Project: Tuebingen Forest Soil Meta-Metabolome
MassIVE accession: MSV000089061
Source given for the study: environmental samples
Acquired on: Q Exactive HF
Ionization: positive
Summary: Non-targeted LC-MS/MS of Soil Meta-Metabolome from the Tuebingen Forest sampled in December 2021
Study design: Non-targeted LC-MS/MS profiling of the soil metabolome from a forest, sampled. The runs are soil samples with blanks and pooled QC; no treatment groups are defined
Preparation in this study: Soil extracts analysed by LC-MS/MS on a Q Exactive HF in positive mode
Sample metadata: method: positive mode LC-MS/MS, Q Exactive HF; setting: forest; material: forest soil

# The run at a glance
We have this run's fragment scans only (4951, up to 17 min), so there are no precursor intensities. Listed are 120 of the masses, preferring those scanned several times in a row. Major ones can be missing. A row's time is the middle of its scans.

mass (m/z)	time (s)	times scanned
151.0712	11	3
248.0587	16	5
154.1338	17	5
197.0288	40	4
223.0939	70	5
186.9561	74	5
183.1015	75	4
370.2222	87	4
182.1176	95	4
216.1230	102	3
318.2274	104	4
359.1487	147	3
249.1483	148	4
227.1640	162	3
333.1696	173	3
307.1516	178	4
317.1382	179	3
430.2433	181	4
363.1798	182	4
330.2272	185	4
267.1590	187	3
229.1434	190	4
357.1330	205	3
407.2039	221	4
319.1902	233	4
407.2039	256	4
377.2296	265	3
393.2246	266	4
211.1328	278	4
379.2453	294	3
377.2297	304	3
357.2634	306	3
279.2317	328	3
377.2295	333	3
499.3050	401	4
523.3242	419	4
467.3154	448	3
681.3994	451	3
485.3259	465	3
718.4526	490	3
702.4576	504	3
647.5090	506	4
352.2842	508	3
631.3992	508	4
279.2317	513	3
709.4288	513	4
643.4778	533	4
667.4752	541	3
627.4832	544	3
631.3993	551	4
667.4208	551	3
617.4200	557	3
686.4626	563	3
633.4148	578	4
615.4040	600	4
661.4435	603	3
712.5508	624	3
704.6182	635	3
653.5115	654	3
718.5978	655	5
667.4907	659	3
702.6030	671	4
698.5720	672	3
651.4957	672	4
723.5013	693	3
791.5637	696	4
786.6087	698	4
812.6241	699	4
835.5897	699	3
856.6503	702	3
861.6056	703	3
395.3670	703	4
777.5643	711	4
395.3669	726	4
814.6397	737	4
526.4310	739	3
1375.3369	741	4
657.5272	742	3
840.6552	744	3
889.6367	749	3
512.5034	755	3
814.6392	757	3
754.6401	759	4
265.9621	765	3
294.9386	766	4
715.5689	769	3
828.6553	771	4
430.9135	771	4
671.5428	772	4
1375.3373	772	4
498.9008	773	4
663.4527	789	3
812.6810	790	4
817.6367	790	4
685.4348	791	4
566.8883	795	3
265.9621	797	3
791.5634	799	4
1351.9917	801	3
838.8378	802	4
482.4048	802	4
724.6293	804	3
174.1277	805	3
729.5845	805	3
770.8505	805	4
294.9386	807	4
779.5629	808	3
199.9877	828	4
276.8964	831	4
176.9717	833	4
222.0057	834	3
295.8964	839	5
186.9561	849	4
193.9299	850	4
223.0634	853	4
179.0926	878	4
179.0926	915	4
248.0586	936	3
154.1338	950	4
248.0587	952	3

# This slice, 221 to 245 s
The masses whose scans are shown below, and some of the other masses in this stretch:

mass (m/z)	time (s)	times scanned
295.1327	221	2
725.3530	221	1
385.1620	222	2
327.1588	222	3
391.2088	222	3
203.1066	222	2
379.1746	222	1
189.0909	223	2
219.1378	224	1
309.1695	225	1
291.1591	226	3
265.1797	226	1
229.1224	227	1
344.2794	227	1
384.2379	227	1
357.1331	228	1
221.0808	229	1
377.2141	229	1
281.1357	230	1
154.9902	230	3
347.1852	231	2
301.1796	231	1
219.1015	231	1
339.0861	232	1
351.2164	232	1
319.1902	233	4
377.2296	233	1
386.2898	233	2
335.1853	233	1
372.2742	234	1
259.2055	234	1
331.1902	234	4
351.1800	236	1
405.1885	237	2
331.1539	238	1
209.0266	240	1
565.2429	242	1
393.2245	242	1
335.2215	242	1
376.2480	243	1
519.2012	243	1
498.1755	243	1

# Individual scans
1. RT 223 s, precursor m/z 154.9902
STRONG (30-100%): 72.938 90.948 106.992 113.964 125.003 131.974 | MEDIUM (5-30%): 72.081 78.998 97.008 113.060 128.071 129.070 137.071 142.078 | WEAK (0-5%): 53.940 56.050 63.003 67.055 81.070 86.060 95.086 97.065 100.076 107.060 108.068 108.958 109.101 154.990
Probably not a sample metabolite as such: iron adduct ion, FeC4H7N2O+. Confidence 0.90.

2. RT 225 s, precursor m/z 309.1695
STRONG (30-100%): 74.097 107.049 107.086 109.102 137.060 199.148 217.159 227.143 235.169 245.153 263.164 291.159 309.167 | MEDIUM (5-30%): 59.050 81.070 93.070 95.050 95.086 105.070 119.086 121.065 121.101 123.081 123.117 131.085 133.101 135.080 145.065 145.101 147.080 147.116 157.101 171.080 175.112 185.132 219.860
C17H25O5+; most likely C17H24O5 as [M+H]+. No structure assigned. Confidence 0.93.
Possible structures for C17H24O5 [M+H]+ (probability): 19% CC1(C(=O)O)CCCC2(C)C1CC(O)C1=CC(=O)CCC12O | 81% other
Fragment ions: m/z 309.167 C17H25O5+ (precursor) | m/z 291.159 C17H23O4+ | m/z 263.164 C16H23O3+ | m/z 245.153 C16H21O2+ | m/z 235.169 C15H23O2+ | m/z 227.143 C16H19O+ | m/z 217.159 C15H21O+ | m/z 199.148 C15H19+ | m/z 185.132 C14H17+ | m/z 175.112 C12H15O+ | m/z 147.080 C10H11O+ | m/z 145.065 C10H9O+ | m/z 137.060 C8H9O2+ | m/z 135.080 C9H11O+ | m/z 123.081 C8H11O+ | m/z 121.065 C8H9O+ | m/z 119.086 C9H11+ | m/z 109.102 C8H13+ | m/z 107.086 C8H11+ | m/z 107.049 C7H7O+ | m/z 105.070 C8H9+ | m/z 95.086 C7H11+ | m/z 95.050 C6H7O+ | m/z 93.070 C7H9+ | m/z 81.070 C6H9+ | m/z 59.050 C3H7O+

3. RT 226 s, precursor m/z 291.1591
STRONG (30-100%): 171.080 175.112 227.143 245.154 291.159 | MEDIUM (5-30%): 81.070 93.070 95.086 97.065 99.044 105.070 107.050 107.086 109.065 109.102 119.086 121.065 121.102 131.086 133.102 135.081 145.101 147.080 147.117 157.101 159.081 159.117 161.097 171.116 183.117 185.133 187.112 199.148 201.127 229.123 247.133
Ion formula C17H23O4+; adduct and structure open. Confidence 1.00.
Fragment ions: m/z 291.159 C17H23O4+ (precursor) | m/z 247.133 C15H19O3+ | m/z 245.154 C16H21O2+ | m/z 229.123 C15H17O2+ | m/z 227.143 C16H19O+ | m/z 201.127 C14H17O+ | m/z 199.148 C15H19+ | m/z 187.112 C13H15O+ | m/z 185.133 C14H17+ | m/z 183.117 C14H15+ | m/z 175.112 C12H15O+ | m/z 171.080 C12H11O+ | m/z 161.097 C11H13O+ | m/z 159.081 C11H11O+ | m/z 147.080 C10H11O+ | m/z 135.081 C9H11O+ | m/z 121.065 C8H9O+ | m/z 119.086 C9H11+ | m/z 109.102 C8H13+ | m/z 109.065 C7H9O+ | m/z 107.086 C8H11+ | m/z 107.050 C7H7O+ | m/z 105.070 C8H9+ | m/z 99.044 C5H7O2+ | m/z 97.065 C6H9O+ | m/z 95.086 C7H11+ | m/z 93.070 C7H9+ | m/z 81.070 C6H9+

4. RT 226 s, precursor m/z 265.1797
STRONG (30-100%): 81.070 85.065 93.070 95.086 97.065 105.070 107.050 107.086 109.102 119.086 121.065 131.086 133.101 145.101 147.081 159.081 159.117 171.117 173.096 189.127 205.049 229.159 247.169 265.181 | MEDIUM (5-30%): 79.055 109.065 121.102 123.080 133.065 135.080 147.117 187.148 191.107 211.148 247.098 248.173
Ion formula C16H25O3+; adduct and structure open. Confidence 1.00.
Possible structures for C16H24O3 [M+H]+ (probability): 6% CC(C)(O)C1CC2CC(=O)CC3CC(=O)CC(C1)C32 | 4% C=C1OC2CC(C)(O)C3CCC(C)(O)C3CC2C1=C | 90% other
Fragment ions: m/z 265.181 C16H25O3+ (precursor) | m/z 247.169 C16H23O2+ | m/z 229.159 C16H21O+ | m/z 211.148 C16H19+ | m/z 191.107 C12H15O2+ | m/z 189.127 C13H17O+ | m/z 187.148 C14H19+ | m/z 147.081 C10H11O+ | m/z 135.080 C9H11O+ | m/z 133.065 C9H9O+ | m/z 123.080 C8H11O+ | m/z 121.065 C8H9O+ | m/z 119.086 C9H11+ | m/z 109.102 C8H13+ | m/z 109.065 C7H9O+ | m/z 107.086 C8H11+ | m/z 107.050 C7H7O+ | m/z 105.070 C8H9+ | m/z 97.065 C6H9O+ | m/z 95.086 C7H11+ | m/z 93.070 C7H9+ | m/z 85.065 C5H9O+ | m/z 81.070 C6H9+ | m/z 79.055 C6H7+

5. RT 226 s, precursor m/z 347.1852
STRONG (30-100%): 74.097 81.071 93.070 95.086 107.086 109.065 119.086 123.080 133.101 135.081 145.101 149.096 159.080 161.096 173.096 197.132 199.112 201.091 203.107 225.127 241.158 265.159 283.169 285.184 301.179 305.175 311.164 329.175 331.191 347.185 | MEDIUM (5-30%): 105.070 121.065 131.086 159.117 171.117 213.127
Ion formula C20H27O5+; adduct and structure open. Confidence 1.00.
Fragment ions: m/z 347.185 C20H27O5+ (precursor) | m/z 329.175 C20H25O4+ | m/z 311.164 C20H23O3+ | m/z 305.175 C18H25O4+ | m/z 283.169 C19H23O2+ | m/z 265.159 C19H21O+ | m/z 241.158 C17H21O+ | m/z 225.127 C16H17O+ | m/z 213.127 C15H17O+ | m/z 203.107 C13H15O2+ | m/z 201.091 C13H13O2+ | m/z 199.112 C14H15O+ | m/z 197.132 C15H17+ | m/z 173.096 C12H13O+ | m/z 161.096 C11H13O+ | m/z 159.080 C11H11O+ | m/z 135.081 C9H11O+ | m/z 123.080 C8H11O+ | m/z 121.065 C8H9O+ | m/z 119.086 C9H11+ | m/z 109.065 C7H9O+ | m/z 107.086 C8H11+ | m/z 105.070 C8H9+ | m/z 95.086 C7H11+ | m/z 93.070 C7H9+ | m/z 81.071 C6H9+

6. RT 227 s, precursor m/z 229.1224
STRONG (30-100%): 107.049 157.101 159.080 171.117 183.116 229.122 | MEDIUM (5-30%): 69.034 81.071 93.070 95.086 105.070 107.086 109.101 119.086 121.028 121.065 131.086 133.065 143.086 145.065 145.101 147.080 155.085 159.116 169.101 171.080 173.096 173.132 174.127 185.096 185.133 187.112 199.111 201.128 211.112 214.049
Ion formula C15H17O2+; adduct and structure open. Confidence 0.99.
Fragment ions: m/z 229.122 C15H17O2+ (precursor) | m/z 211.112 C15H15O+ | m/z 201.128 C14H17O+ | m/z 199.111 C14H15O+ | m/z 187.112 C13H15O+ | m/z 185.133 C14H17+ | m/z 185.096 C13H13O+ | m/z 183.116 C14H15+ | m/z 173.096 C12H13O+ | m/z 171.080 C12H11O+ | m/z 169.101 C13H13+ | m/z 159.080 C11H11O+ | m/z 155.085 C12H11+ | m/z 147.080 C10H11O+ | m/z 145.065 C10H9O+ | m/z 143.086 C11H11+ | m/z 133.065 C9H9O+ | m/z 121.065 C8H9O+ | m/z 121.028 C7H5O2+ | m/z 119.086 C9H11+ | m/z 109.101 C8H13+ | m/z 107.086 C8H11+ | m/z 107.049 C7H7O+ | m/z 105.070 C8H9+ | m/z 95.086 C7H11+ | m/z 93.070 C7H9+ | m/z 81.071 C6H9+ | m/z 69.034 C4H5O+

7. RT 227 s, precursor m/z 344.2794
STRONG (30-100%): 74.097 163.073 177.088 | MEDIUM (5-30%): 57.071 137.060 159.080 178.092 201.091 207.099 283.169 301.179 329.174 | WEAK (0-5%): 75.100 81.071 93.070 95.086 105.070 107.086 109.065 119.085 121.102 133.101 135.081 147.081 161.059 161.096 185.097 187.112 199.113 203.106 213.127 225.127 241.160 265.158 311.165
Ion formula probably C19H38NO4+. Some main peaks are unassigned, so the spectrum may be mixed.

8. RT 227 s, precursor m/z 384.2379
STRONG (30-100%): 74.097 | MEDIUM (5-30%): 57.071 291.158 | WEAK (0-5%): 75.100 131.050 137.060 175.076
Ion formula C20H34NO6+; adduct and structure open. Confidence 0.98.
Fragment ions: m/z 291.158 C17H23O4+ | m/z 57.071 C4H9+

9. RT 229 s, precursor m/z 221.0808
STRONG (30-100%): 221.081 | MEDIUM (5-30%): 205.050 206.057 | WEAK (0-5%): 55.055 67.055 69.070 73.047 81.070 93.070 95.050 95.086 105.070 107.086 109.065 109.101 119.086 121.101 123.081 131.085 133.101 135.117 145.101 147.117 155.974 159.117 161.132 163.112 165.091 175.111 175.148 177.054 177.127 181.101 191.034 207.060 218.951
C12H13O4+; most likely C12H12O4 as [M+H]+. No structure assigned. Confidence 0.99.
Possible structures for C12H12O4 [M+H]+ (probability): 18% 6,7-dimethoxy-3-methylchromen-4-one, COc1cc2occ(C)c(=O)c2cc1OC | 11% 6,7-Dimethoxy-4-methylcoumarin, COc1cc2oc(=O)cc(C)c2cc1OC | 5% 5,7-dimethoxy-6-methylchromen-2-one, COc1cc2oc(=O)ccc2c(OC)c1C | 66% other
Fragment ions: m/z 221.081 C12H13O4+ (precursor) | m/z 206.057 C11H10O4+• | m/z 205.050 C11H9O4+ | m/z 191.034 C10H7O4+ | m/z 177.054 C10H9O3+ | m/z 165.091 C10H13O2+ | m/z 123.081 C8H11O+ | m/z 119.086 C9H11+ | m/z 109.065 C7H9O+ | m/z 107.086 C8H11+ | m/z 105.070 C8H9+ | m/z 95.050 C6H7O+ | m/z 93.070 C7H9+ | m/z 81.070 C6H9+ | m/z 69.070 C5H9+ | m/z 67.055 C5H7+ | m/z 55.055 C4H7+

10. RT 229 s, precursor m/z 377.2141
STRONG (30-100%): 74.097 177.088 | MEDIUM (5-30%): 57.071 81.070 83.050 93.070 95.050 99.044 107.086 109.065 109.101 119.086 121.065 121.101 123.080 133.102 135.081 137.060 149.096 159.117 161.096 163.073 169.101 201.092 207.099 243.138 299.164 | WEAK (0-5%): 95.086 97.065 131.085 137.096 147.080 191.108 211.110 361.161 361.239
[M+H]+ of C14H28N6O6; probably COCN(CO)c1nc(N(COC)COC)nc(N(COC)COC)n1 or a near isomer. Confidence 0.74.
Possible structures for C14H28N6O6 [M+H]+ (probability): 13% COCN(CO)c1nc(N(COC)COC)nc(N(COC)COC)n1 | 87% other
Fragment ions: m/z 207.099 C8H11N6O+ | m/z 177.088 C7H9N6+ | m/z 163.073 C6H7N6+ | m/z 147.080 C10H11O+ | m/z 137.096 C9H13O+ | m/z 137.060 C8H9O2+ | m/z 135.081 C9H11O+ | m/z 123.080 C8H11O+ | m/z 121.065 C8H9O+ | m/z 119.086 C9H11+ | m/z 109.101 C8H13+ | m/z 109.065 C7H9O+ | m/z 107.086 C8H11+ | m/z 99.044 C5H7O2+ | m/z 97.065 C6H9O+ | m/z 95.086 C7H11+ | m/z 95.050 C6H7O+ | m/z 93.070 C7H9+ | m/z 83.050 C5H7O+ | m/z 81.070 C6H9+ | m/z 74.097 C4H12N+ | m/z 57.071 C4H9+

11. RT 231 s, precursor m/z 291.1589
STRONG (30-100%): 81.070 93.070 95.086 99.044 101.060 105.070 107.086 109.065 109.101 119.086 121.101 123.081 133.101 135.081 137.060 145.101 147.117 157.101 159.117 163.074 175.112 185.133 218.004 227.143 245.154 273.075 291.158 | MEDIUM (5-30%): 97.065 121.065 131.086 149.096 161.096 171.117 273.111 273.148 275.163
C17H23O4+; most likely C17H22O4 as [M+H]+. No structure assigned. Confidence 0.74.
Fragment ions: m/z 291.158 C17H23O4+ (precursor) | m/z 245.154 C16H21O2+ | m/z 227.143 C16H19O+ | m/z 185.133 C14H17+ | m/z 175.112 C12H15O+ | m/z 161.096 C11H13O+ | m/z 137.060 C8H9O2+ | m/z 135.081 C9H11O+ | m/z 123.081 C8H11O+ | m/z 121.065 C8H9O+ | m/z 119.086 C9H11+ | m/z 109.101 C8H13+ | m/z 109.065 C7H9O+ | m/z 107.086 C8H11+ | m/z 105.070 C8H9+ | m/z 101.060 C5H9O2+ | m/z 99.044 C5H7O2+ | m/z 97.065 C6H9O+ | m/z 95.086 C7H11+ | m/z 93.070 C7H9+ | m/z 81.070 C6H9+

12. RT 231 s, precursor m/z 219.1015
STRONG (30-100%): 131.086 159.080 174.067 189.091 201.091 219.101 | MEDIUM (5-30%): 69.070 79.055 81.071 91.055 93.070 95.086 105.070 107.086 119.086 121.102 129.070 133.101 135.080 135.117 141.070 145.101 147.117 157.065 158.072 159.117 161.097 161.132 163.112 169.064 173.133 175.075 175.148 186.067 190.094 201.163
Ion formula C13H15O3+; adduct and structure open. Confidence 1.00.
Fragment ions: m/z 219.101 C13H15O3+ (precursor) | m/z 201.091 C13H13O2+ | m/z 189.091 C12H13O2+ | m/z 186.067 C12H10O2+• | m/z 175.075 C11H11O2+ | m/z 174.067 C11H10O2+• | m/z 169.064 C12H9O+ | m/z 163.112 C11H15O+ | m/z 161.097 C11H13O+ | m/z 159.080 C11H11O+ | m/z 158.072 C11H10O+• | m/z 157.065 C11H9O+ | m/z 141.070 C11H9+ | m/z 135.080 C9H11O+ | m/z 129.070 C10H9+ | m/z 119.086 C9H11+ | m/z 107.086 C8H11+ | m/z 105.070 C8H9+ | m/z 95.086 C7H11+ | m/z 93.070 C7H9+ | m/z 91.055 C7H7+ | m/z 81.071 C6H9+ | m/z 79.055 C6H7+ | m/z 69.070 C5H9+

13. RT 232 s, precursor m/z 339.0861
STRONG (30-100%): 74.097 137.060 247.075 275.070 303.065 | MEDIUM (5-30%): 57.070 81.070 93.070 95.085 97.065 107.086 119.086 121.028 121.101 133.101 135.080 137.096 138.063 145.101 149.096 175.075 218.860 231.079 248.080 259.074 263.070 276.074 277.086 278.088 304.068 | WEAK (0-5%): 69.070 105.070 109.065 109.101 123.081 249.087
C19H15O6+; most likely C19H14O6 as [M+H]+. No structure assigned. Confidence 0.80.
Fragment ions: m/z 303.065 C19H11O4+ | m/z 277.086 C18H13O3+ | m/z 275.070 C18H11O3+ | m/z 263.070 C17H11O3+ | m/z 247.075 C17H11O2+ | m/z 175.075 C11H11O2+ | m/z 137.060 C8H9O2+ | m/z 121.028 C7H5O2+ | m/z 109.065 C7H9O+ | m/z 105.070 C8H9+ | m/z 93.070 C7H9+

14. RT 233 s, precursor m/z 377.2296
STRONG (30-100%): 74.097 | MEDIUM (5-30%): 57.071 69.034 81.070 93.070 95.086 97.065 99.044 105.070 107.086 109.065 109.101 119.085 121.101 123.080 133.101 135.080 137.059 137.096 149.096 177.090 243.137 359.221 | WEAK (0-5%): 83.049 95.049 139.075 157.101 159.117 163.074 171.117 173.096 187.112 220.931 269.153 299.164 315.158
By mass alone: 137.096 C9H13O+, 135.080 C9H11O+, 119.085 C9H11+, 109.101 C8H13+, 109.065 C7H9O+, 107.086 C8H11+, 105.070 C8H9+, 99.044 C5H7O2+, 97.065 C6H9O+, 95.086 C7H11+, 93.070 C7H9+, 81.070 C6H9+, 74.097 C4H12N+, 69.034 C4H5O+. No formula scored well. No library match.

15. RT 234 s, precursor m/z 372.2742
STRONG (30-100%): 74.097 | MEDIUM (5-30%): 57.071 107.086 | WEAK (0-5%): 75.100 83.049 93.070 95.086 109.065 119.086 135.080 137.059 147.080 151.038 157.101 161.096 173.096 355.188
Ion formula C20H38NO5+; adduct and structure open. Confidence 0.99.
Fragment ions: m/z 161.096 C11H13O+ | m/z 151.038 C8H7O3+ | m/z 107.086 C8H11+ | m/z 95.086 C7H11+ | m/z 74.097 C4H12N+ | m/z 57.071 C4H9+

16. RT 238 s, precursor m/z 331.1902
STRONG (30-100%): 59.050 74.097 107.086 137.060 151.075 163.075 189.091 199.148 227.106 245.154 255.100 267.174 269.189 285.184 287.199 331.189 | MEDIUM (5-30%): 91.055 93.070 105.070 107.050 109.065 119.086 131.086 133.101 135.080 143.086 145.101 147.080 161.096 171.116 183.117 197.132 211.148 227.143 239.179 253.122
Ion formula C20H27O4+; adduct and structure open. Confidence 0.99.
Fragment ions: m/z 331.189 C20H27O4+ (precursor) | m/z 285.184 C19H25O2+ | m/z 267.174 C19H23O+ | m/z 245.154 C16H21O2+ | m/z 239.179 C18H23+ | m/z 227.143 C16H19O+ | m/z 227.106 C15H15O2+ | m/z 211.148 C16H19+ | m/z 199.148 C15H19+ | m/z 197.132 C15H17+ | m/z 189.091 C12H13O2+ | m/z 183.117 C14H15+ | m/z 163.075 C10H11O2+ | m/z 161.096 C11H13O+ | m/z 151.075 C9H11O2+ | m/z 147.080 C10H11O+ | m/z 143.086 C11H11+ | m/z 137.060 C8H9O2+ | m/z 135.080 C9H11O+ | m/z 119.086 C9H11+ | m/z 109.065 C7H9O+ | m/z 107.086 C8H11+ | m/z 107.050 C7H7O+ | m/z 105.070 C8H9+ | m/z 93.070 C7H9+ | m/z 91.055 C7H7+ | m/z 59.050 C3H7O+

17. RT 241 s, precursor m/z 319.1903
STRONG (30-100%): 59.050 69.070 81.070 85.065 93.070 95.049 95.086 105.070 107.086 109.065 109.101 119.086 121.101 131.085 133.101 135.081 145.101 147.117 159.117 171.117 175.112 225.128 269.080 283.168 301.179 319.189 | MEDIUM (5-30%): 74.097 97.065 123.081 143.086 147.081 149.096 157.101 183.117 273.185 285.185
Ion formula C19H27O4+; adduct and structure open. Confidence 0.99.
Fragment ions: m/z 319.189 C19H27O4+ (precursor) | m/z 301.179 C19H25O3+ | m/z 273.185 C18H25O2+ | m/z 225.128 C16H17O+ | m/z 183.117 C14H15+ | m/z 175.112 C12H15O+ | m/z 147.081 C10H11O+ | m/z 143.086 C11H11+ | m/z 135.081 C9H11O+ | m/z 123.081 C8H11O+ | m/z 119.086 C9H11+ | m/z 109.101 C8H13+ | m/z 109.065 C7H9O+ | m/z 107.086 C8H11+ | m/z 105.070 C8H9+ | m/z 97.065 C6H9O+ | m/z 95.086 C7H11+ | m/z 95.049 C6H7O+ | m/z 93.070 C7H9+ | m/z 85.065 C5H9O+ | m/z 81.070 C6H9+ | m/z 69.070 C5H9+ | m/z 59.050 C3H7O+

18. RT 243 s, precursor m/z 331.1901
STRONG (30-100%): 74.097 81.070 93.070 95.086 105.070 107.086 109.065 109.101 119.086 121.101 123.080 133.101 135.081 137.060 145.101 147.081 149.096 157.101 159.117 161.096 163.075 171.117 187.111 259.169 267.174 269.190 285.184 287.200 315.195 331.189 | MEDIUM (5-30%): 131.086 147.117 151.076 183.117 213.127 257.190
Ion formula C20H27O4+; adduct and structure open. Confidence 1.00.
Fragment ions: m/z 331.189 C20H27O4+ (precursor) | m/z 287.200 C19H27O2+ | m/z 269.190 C19H25O+ | m/z 267.174 C19H23O+ | m/z 259.169 C17H23O2+ | m/z 257.190 C18H25O+ | m/z 213.127 C15H17O+ | m/z 187.111 C13H15O+ | m/z 183.117 C14H15+ | m/z 163.075 C10H11O2+ | m/z 161.096 C11H13O+ | m/z 151.076 C9H11O2+ | m/z 147.081 C10H11O+ | m/z 137.060 C8H9O2+ | m/z 135.081 C9H11O+ | m/z 123.080 C8H11O+ | m/z 119.086 C9H11+ | m/z 109.101 C8H13+ | m/z 109.065 C7H9O+ | m/z 107.086 C8H11+ | m/z 105.070 C8H9+ | m/z 95.086 C7H11+ | m/z 93.070 C7H9+ | m/z 81.070 C6H9+

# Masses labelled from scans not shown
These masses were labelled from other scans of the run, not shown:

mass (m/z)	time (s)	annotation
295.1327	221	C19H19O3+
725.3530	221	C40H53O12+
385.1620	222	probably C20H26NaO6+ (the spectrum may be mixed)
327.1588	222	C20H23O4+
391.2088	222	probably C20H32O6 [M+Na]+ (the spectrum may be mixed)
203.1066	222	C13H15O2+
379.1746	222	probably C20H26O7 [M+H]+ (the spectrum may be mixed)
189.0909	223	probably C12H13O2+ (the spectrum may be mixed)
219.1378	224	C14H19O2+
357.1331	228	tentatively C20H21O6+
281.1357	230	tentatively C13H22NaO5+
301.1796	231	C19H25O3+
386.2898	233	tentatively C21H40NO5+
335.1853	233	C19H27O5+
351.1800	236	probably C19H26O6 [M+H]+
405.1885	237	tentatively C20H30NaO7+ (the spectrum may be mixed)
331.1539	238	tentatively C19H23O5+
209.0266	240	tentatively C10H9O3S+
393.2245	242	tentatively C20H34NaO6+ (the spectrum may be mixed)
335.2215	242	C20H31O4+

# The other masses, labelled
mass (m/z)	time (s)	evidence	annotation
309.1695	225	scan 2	probably C17H24O5 [M+H]+
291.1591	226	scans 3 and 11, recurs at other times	probably C17H22O4 [M+H]+ (perhaps background, or a peak's tail)
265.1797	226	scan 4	C16H25O3+
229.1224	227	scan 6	C15H17O2+
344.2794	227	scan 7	tentatively C19H38NO4+ (the spectrum may be mixed)
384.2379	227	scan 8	C20H34NO6+
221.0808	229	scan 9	probably C12H12O4 [M+H]+
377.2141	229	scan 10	likely COCN(CO)c1nc(N(COC)COC)nc(N(COC)COC)n1 or an isomer, C14H28N6O6 [M+H]+, usually a lab contaminant
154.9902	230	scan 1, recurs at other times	probably an iron adduct ion (perhaps background, or a peak's tail)
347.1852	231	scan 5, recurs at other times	C20H27O5+ (perhaps background, or a peak's tail)
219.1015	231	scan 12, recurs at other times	C13H15O3+ (perhaps background, or a peak's tail)
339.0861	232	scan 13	probably C19H14O6 [M+H]+
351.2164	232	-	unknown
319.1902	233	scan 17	C19H27O4+
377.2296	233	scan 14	unknown
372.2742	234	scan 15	C20H38NO5+
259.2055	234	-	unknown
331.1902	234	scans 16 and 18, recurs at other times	C20H27O4+ (perhaps background, or a peak's tail)
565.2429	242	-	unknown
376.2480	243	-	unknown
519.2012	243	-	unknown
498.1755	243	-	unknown